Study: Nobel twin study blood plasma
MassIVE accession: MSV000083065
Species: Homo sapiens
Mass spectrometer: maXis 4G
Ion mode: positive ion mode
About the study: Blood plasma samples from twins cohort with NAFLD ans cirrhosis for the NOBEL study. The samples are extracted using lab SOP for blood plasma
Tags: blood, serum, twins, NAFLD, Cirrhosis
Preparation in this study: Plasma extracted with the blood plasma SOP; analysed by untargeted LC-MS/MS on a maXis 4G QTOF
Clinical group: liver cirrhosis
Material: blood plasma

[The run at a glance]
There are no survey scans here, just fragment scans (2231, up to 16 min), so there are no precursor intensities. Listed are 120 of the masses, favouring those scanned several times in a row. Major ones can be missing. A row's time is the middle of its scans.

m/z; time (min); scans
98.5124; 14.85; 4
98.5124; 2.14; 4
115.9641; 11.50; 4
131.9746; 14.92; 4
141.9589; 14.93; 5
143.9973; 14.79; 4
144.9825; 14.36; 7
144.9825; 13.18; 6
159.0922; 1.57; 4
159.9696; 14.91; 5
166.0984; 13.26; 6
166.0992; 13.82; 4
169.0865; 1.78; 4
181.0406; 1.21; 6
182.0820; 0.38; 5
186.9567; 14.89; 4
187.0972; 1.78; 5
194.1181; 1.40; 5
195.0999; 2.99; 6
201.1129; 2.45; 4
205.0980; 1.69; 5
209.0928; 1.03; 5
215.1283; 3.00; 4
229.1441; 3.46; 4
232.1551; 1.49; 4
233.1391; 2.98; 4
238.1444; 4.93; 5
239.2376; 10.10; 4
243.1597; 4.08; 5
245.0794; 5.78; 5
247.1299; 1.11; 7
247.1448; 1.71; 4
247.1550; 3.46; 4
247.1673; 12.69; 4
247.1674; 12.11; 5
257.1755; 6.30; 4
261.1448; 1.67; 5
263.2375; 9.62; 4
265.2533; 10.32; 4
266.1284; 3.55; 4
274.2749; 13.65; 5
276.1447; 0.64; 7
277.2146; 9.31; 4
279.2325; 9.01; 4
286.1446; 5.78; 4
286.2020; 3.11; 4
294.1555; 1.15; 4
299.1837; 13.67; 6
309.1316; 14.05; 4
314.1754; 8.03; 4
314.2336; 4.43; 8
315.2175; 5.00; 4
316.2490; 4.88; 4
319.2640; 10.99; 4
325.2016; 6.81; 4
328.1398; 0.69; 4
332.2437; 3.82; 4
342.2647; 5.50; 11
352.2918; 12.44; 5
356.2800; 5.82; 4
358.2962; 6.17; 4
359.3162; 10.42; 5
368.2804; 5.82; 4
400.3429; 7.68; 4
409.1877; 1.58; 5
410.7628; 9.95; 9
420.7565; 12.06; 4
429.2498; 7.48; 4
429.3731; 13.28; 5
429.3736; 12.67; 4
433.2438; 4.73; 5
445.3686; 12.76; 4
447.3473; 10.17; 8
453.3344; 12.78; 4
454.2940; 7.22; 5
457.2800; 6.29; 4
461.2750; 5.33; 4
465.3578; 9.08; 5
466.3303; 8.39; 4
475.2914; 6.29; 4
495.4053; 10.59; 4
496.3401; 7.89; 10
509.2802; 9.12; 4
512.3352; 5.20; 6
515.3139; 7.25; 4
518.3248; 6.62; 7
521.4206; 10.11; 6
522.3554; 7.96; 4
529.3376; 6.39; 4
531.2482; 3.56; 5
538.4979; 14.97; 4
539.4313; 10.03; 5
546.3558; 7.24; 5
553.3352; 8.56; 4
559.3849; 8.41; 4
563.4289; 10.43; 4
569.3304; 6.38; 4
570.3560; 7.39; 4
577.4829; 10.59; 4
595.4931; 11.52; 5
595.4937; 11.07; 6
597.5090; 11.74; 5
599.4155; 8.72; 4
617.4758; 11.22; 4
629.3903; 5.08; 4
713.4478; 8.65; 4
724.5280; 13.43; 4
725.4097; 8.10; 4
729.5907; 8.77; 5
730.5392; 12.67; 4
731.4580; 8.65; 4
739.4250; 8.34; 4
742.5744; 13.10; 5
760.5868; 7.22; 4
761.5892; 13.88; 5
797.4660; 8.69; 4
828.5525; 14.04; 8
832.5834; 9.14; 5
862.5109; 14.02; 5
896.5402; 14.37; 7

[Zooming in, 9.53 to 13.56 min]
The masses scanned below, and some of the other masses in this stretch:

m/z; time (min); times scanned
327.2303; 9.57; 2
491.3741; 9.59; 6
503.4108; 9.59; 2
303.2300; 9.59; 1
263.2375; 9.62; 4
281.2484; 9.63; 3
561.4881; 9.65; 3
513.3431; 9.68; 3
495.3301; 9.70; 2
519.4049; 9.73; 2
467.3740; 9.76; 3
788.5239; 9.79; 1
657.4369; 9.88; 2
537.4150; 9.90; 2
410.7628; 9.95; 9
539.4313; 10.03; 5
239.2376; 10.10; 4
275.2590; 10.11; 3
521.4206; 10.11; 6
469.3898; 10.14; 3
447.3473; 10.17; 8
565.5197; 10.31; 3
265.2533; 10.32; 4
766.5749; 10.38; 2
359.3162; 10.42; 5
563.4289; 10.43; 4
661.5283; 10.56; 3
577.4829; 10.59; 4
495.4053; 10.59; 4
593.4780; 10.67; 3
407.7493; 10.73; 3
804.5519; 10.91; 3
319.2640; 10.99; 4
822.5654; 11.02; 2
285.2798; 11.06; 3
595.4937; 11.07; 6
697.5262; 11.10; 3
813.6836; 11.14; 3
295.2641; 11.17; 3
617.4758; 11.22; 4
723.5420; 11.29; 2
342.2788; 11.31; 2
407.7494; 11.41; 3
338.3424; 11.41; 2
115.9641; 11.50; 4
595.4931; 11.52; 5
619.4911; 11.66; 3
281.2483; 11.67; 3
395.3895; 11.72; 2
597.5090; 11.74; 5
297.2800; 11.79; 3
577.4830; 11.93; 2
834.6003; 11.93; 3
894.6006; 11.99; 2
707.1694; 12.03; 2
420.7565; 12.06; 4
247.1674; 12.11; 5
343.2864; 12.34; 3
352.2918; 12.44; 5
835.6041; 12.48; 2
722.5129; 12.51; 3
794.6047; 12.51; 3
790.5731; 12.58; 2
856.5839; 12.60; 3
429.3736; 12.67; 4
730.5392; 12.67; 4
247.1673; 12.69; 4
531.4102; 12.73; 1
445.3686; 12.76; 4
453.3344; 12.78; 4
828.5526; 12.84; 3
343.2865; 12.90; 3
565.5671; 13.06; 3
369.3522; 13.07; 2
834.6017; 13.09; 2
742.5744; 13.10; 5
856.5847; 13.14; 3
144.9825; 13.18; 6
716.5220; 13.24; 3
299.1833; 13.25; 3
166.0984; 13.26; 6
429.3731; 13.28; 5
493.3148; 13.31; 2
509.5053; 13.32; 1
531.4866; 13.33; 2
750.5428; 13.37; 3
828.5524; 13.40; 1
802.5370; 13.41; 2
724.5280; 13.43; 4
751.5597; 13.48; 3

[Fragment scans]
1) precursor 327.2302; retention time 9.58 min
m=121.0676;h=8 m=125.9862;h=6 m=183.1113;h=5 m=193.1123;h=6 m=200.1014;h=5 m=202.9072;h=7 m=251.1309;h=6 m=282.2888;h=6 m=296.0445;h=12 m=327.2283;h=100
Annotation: Best ion formula, uncertain: C20H32NaO2+. This scan alone may not settle the call.

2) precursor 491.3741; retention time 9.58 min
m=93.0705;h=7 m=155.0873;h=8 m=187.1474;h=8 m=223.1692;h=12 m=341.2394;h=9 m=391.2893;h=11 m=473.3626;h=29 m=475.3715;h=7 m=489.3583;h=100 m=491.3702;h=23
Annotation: Composition C30H51O5+; not identified further.

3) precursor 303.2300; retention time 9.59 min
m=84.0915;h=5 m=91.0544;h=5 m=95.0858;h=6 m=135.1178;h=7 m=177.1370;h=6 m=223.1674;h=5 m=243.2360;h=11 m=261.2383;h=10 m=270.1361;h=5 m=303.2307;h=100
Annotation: Best ion formula, uncertain: C18H32NaO2+. This scan alone may not settle the call.

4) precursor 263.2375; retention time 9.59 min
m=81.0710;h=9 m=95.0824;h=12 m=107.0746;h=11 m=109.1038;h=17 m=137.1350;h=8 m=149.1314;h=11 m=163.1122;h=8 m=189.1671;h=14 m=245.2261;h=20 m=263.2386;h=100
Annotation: Composition C18H31O+; not identified further. Possibly formed in the source.

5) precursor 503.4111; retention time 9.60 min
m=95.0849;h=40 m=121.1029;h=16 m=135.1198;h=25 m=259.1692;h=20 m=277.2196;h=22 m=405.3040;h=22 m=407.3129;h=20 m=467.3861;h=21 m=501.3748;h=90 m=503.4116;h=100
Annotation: Best ion formula, uncertain: C32H55O4+.

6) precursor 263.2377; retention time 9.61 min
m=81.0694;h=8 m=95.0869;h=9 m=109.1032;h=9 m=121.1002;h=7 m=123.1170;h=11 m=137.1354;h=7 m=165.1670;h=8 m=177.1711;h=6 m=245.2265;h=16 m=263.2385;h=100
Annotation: Composition C18H31O+; not identified further. This scan alone may not settle the call.

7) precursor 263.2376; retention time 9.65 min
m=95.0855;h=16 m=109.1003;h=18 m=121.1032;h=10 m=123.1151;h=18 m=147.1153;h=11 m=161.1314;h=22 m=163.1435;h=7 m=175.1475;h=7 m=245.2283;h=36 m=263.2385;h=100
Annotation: Composition C18H31O+; not identified further. Possibly formed in the source.

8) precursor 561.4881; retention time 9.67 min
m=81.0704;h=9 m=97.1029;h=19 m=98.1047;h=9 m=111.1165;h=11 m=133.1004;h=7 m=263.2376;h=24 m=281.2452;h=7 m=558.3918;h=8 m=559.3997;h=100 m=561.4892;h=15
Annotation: Composition C36H65O4+; not identified further. This scan alone may not settle the call. Some main peaks are unassigned, so the spectrum may be mixed.

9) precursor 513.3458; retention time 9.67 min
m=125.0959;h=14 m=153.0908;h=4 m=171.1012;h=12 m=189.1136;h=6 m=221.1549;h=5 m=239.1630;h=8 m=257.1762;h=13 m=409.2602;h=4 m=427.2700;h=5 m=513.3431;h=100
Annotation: Best ion formula, uncertain: C28H49O8+.
Peak assignments:
- 125.0959: C8H13O+
- 153.0908: C9H13O2+
- 171.1012: C9H15O3+
- 189.1136: C9H17O4+
- 221.1549: C14H21O2+
- 257.1762: C14H25O4+
- 409.2602: C23H37O6+ (loss of C5H12O2)
- 427.2700: C23H39O7+ (loss of C5H10O)
- 513.3431: C28H49O8+ (precursor)

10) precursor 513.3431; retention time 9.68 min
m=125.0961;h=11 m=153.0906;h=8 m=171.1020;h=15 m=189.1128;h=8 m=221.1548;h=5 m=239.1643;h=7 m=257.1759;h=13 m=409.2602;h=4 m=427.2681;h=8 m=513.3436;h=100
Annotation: Best ion formula, uncertain: C28H49O8+.
Peak assignments:
- 125.0961: C8H13O+
- 153.0906: C9H13O2+
- 171.1020: C9H15O3+
- 189.1128: C9H17O4+
- 221.1548: C14H21O2+
- 239.1643: C14H23O3+
- 257.1759: C14H25O4+
- 409.2602: C23H37O6+ (loss of C5H12O2)
- 427.2681: C23H39O7+ (loss of C5H10O)
- 513.3436: C28H49O8+ (precursor)

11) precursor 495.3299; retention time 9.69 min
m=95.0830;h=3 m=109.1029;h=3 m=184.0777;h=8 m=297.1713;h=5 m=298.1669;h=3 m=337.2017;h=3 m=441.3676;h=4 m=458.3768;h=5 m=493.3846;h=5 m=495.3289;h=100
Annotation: Formula: undetermined. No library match.

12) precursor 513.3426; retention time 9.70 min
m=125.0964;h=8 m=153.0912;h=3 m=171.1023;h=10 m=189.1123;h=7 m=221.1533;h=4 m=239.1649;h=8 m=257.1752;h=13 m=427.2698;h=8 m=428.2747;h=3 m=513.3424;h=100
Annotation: Best ion formula, uncertain: C28H49O8+.
Peak assignments:
- 125.0964: C8H13O+
- 153.0912: C9H13O2+
- 171.1023: C9H15O3+
- 189.1123: C9H17O4+
- 221.1533: C14H21O2+
- 239.1649: C14H23O3+
- 257.1752: C14H25O4+
- 427.2698: C23H39O7+ (loss of C5H10O)

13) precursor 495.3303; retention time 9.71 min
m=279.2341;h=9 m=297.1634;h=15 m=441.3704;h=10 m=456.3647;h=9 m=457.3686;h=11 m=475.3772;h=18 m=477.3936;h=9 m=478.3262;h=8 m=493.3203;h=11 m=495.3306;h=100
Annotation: Best ion formula, uncertain: C28H47O7+. Another ion of the same compound would help confirm this.

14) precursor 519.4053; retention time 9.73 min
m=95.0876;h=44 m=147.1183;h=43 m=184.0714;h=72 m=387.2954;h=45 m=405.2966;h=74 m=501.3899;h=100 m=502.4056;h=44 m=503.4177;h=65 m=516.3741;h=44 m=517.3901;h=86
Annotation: Formula: undetermined. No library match.

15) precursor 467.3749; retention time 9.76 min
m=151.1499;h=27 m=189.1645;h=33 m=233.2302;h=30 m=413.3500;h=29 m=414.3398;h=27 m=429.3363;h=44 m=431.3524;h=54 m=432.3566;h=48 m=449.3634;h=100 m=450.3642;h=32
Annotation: Composition C28H51O5+; not identified further.

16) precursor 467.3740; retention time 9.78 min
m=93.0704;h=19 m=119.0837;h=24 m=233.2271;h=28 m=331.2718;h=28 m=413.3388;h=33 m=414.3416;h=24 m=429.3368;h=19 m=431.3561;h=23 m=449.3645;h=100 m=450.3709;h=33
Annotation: Best ion formula, uncertain: C28H51O5+.

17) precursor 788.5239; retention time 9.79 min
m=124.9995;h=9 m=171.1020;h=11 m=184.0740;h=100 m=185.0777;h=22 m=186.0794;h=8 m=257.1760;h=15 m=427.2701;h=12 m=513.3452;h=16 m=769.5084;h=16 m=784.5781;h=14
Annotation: The ion is best explained as C45H75NO8P+.
Peak assignments:
- 124.9995: C2H6O4P+
- 171.1020: C9H15O3+
- 184.0740: C5H15NO4P+
- 257.1760: C14H25O4+
- 769.5084: C45H72NO7P+•

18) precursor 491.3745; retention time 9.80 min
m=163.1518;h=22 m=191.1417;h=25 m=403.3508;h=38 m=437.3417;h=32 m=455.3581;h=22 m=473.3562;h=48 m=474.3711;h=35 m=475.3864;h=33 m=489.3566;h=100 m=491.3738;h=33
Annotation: Composition C30H51O5+; not identified further. Some main peaks are unassigned, so the spectrum may be mixed.

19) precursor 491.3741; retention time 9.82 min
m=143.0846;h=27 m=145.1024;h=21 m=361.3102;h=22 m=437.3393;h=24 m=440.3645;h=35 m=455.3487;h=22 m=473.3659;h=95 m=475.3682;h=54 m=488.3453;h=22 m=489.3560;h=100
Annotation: Best ion formula, uncertain: C30H51O5+.

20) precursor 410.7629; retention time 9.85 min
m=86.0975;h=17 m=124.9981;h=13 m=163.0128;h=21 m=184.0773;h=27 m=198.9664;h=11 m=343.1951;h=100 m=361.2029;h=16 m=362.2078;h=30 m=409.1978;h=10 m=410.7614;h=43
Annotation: Low-mass fragments fit 86.0975 C5H12N+. Commonly read as 86.0975 (leucine or isoleucine immonium), though other structures fit. Formula: undetermined. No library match.

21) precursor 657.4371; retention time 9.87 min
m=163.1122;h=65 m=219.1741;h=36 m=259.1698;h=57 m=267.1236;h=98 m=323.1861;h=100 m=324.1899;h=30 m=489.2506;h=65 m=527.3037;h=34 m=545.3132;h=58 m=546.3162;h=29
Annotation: Tentatively CC(C)(C)c1cc(CCC(=O)OCC(CO)(CO)COC(=O)CCc2cc(C(C)(C)C)c(O)c(C(C)(C)C)c2)cc(C(C)(C)C)c1O (C39H60O8, [M+H]+). Class: Benzene and substituted derivatives.
Chance of each structure for C39H60O8 [M+H]+:
- CC(C)(C)c1cc(CCC(=O)OCC(CO)(CO)COC(=O)CCc2cc(C(C)(C)C)c(O)c(C(C)(C)C)c2)cc(C(C)(C)C)c1O 0.59
- CC(C)(C)c1cc(CCC(=O)OCC(C)(COC(=O)CCc2cc(C(C)(C)C)c(O)c(C(C)(C)C)c2)C(O)O)cc(C(C)(C)C)c1O 0.04
- not listed 0.37
Peak assignments:
- 163.1122: C11H15O+
- 219.1741: C15H23O+
- 259.1698: C17H23O2+
- 267.1236: C14H19O5+
- 323.1861: C18H27O5+
- 489.2506: C27H37O8+ (loss of C12H24)
- 527.3037: C31H43O7+ (loss of C8H18O)
- 545.3132: C31H45O8+ (loss of C8H16)

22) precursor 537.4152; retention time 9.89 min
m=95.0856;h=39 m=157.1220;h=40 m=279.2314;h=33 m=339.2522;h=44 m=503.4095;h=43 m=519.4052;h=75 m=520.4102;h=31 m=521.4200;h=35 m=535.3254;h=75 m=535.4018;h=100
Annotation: Best ion formula, uncertain: C32H57O6+. This scan alone may not settle the call.

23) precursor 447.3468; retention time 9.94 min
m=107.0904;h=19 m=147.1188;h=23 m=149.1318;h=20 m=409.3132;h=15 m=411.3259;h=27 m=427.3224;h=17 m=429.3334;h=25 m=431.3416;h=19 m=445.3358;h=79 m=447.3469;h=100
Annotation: Best ion formula, uncertain: C28H47O4+.

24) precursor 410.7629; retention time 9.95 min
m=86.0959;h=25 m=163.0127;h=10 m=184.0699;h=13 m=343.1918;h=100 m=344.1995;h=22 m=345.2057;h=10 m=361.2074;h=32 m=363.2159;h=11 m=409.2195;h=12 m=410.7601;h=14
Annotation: Low-mass fragments fit 86.0959 C5H12N+. Commonly read as 86.0959 (leucine or isoleucine immonium), though other structures fit. Formula: undetermined. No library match.

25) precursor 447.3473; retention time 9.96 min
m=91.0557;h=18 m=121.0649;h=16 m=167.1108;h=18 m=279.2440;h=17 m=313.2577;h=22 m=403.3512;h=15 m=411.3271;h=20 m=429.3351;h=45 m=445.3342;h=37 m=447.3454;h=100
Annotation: Best ion formula, uncertain: C28H47O4+.

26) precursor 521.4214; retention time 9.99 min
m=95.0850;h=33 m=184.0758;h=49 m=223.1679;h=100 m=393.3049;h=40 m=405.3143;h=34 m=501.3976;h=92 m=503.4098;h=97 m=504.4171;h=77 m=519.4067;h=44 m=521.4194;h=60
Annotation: Mass differences fit H2O to 503.4098. Low-mass fragments fit 95.0850 C7H11+. Formula: undetermined. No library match.

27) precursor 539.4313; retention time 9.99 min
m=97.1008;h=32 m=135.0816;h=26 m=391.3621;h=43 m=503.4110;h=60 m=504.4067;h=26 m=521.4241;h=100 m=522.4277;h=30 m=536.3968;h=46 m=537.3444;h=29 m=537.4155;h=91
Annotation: Best ion formula, uncertain: C32H59O6+.

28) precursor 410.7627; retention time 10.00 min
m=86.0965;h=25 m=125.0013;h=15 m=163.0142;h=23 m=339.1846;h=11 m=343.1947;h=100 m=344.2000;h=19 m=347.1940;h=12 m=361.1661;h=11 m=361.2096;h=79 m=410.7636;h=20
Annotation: Low-mass fragments fit 86.0965 C5H12N+. Commonly read as 86.0965 (leucine or isoleucine immonium), though other structures fit. Formula: undetermined. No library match.

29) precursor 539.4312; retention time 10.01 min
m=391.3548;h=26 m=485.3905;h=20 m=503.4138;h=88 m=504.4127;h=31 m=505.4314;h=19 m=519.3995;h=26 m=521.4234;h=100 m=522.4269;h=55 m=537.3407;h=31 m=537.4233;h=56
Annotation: Best ion formula, uncertain: C32H59O6+.

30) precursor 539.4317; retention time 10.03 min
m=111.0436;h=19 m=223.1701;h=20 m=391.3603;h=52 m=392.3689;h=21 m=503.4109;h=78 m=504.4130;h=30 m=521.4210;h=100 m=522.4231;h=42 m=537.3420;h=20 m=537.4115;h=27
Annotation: Best ion formula, uncertain: C32H59O6+. This scan alone may not settle the call.
Peak assignments:
- 111.0436: C6H7O2+
- 223.1701: C14H23O2+
- 391.3603: C26H47O2+ (loss of C6H12O4)
- 503.4109: C32H55O4+ (loss of 2 H2O)
- 521.4210: C32H57O5+ (loss of H2O)

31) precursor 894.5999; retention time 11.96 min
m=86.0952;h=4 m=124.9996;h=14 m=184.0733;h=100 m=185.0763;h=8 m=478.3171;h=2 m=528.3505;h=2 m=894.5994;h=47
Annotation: Level 4: C53H85NO8P+.
Peak assignments:
- 124.9996: C2H6O4P+
- 184.0733: C5H15NO4P+
- 894.5994: C53H85NO8P+ (precursor)

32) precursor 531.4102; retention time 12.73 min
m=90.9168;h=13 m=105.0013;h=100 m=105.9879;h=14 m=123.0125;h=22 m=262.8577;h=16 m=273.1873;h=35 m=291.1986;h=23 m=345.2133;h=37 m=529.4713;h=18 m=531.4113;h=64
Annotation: Likely CCCCCCCCCCCCOC(=O)CCSCCC(=O)OCCCCCCC(O)CCCCC or a close isomer (C30H58O5S, [M+H]+).

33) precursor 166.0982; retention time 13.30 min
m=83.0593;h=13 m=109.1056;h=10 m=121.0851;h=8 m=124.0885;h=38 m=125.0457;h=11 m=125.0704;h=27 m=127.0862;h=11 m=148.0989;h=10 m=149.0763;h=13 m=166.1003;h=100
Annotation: Mass differences fit C2H2O to 124.0885. Formula: undetermined. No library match.

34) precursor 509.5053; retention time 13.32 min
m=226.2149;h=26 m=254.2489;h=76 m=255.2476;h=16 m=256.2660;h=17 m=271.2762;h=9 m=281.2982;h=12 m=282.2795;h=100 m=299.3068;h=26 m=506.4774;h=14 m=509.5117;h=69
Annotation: Ranked ion formulas (unconfirmed): C32H65N2O2+ 0.26. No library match.

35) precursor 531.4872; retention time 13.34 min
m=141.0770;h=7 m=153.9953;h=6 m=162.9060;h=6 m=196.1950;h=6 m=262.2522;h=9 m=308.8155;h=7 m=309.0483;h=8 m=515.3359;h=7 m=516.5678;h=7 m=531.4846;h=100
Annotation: Composition C32H64N2NaO2+; not identified further. Another ion of the same compound would help confirm this.

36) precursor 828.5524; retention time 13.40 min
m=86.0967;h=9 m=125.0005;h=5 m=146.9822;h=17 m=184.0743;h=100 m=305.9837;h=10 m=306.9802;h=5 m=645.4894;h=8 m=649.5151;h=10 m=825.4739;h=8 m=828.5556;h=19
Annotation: C48H79NO8P+; most likely C48H78NO8P as [M+H]+. No structure assigned. Class: Glycerophospholipids.
Peak assignments:
- 86.0967: C5H12N+
- 125.0005: C2H6O4P+
- 184.0743: C5H15NO4P+
- 828.5556: C48H79NO8P+ (precursor)

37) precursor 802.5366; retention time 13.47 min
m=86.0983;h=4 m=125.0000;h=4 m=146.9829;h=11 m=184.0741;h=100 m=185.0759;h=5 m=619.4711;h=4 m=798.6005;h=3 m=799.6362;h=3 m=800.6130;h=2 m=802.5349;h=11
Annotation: Best ion formula, uncertain: C44H78NNaO8P+. Class: Glycerophospholipids.
Peak assignments:
- 146.9829: C2H5NaO4P+
- 802.5349: C44H78NNaO8P+ (precursor)

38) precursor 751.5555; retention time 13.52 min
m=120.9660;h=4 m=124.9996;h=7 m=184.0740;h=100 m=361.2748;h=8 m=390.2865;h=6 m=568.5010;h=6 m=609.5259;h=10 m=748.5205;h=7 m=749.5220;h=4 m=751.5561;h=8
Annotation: Best ion formula, uncertain: C40H81NO7PS+. What was isolated is the M+1 isotope of that ion.

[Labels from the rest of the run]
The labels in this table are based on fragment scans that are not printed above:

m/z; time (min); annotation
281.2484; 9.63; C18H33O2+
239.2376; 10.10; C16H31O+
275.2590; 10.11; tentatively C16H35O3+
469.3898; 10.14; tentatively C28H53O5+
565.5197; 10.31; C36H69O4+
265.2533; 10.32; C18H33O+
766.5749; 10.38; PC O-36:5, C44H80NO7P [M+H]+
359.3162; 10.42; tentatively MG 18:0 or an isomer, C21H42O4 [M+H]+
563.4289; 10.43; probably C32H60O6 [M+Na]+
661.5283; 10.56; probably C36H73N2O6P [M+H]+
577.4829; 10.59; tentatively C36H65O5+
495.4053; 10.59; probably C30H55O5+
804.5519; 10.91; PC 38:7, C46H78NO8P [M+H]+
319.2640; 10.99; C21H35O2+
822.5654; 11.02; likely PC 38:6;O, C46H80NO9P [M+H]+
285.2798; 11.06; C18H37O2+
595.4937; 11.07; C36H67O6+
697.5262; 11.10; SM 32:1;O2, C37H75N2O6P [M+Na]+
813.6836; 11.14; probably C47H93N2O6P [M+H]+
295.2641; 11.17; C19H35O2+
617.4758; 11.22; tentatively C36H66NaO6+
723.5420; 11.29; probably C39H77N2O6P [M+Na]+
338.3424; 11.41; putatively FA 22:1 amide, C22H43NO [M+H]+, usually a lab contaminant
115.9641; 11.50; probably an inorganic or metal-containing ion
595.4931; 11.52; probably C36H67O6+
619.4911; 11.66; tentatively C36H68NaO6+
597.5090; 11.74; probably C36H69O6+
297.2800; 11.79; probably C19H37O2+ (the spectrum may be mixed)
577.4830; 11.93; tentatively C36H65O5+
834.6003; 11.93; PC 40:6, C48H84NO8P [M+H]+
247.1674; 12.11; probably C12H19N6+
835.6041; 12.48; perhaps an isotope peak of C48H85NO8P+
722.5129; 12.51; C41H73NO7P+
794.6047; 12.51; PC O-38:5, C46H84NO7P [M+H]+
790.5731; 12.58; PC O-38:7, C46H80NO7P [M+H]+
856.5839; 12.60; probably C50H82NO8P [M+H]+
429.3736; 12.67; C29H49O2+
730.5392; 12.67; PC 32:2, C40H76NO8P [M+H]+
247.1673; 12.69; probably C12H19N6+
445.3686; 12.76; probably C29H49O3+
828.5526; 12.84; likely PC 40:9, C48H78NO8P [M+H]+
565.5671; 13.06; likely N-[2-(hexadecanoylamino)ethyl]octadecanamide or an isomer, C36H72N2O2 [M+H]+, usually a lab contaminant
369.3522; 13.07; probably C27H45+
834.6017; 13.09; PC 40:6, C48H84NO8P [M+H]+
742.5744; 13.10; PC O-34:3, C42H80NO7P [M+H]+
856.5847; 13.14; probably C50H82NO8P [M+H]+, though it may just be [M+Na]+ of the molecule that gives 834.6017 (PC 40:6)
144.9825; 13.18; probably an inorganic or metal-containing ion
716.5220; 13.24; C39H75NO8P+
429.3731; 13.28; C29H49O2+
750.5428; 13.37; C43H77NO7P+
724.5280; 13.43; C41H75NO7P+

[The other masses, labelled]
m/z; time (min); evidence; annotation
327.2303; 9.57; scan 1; tentatively C20H32NaO2+
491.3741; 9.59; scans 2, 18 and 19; probably C30H51O5+
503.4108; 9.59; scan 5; tentatively C32H55O4+
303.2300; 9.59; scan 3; tentatively C18H32NaO2+
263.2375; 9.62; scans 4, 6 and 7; probably C18H31O+
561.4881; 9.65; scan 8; probably C36H65O4+ (the spectrum may be mixed)
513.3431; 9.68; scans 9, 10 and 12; tentatively C28H49O8+
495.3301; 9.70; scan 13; tentatively C28H47O7+
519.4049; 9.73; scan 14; unassigned
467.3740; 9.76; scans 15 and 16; probably C28H51O5+
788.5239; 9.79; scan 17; C45H75NO8P+
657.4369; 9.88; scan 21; tentatively CC(C)(C)c1cc(CCC(=O)OCC(CO)(CO)COC(=O)CCc2cc(C(C)(C)C)c(O)c(C(C)(C)C)c2)cc(C(C)(C)C)c1O, C39H60O8 [M+H]+, usually a lab contaminant
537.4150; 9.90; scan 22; tentatively C32H57O6+
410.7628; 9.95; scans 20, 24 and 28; unassigned
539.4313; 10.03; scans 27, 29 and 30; tentatively C32H59O6+
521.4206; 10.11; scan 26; unassigned
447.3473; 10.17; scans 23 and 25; tentatively C28H47O4+
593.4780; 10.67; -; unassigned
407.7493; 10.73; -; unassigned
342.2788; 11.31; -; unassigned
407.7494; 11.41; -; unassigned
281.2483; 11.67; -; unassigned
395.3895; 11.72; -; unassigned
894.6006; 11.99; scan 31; C53H85NO8P+
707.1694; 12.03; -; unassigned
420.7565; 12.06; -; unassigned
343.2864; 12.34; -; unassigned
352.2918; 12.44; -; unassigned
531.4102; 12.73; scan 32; likely CCCCCCCCCCCCOC(=O)CCSCCC(=O)OCCCCCCC(O)CCCCC or an isomer, C30H58O5S [M+H]+, usually a lab contaminant
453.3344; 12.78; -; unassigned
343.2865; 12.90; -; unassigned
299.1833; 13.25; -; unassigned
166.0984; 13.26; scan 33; unassigned
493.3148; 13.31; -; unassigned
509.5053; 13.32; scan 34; unassigned
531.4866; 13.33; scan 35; probably C32H64N2NaO2+
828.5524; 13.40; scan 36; probably C48H78NO8P [M+H]+
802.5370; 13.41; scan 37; tentatively C44H78NNaO8P+
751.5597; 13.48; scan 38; perhaps an isotope peak of C40H81NO7PS+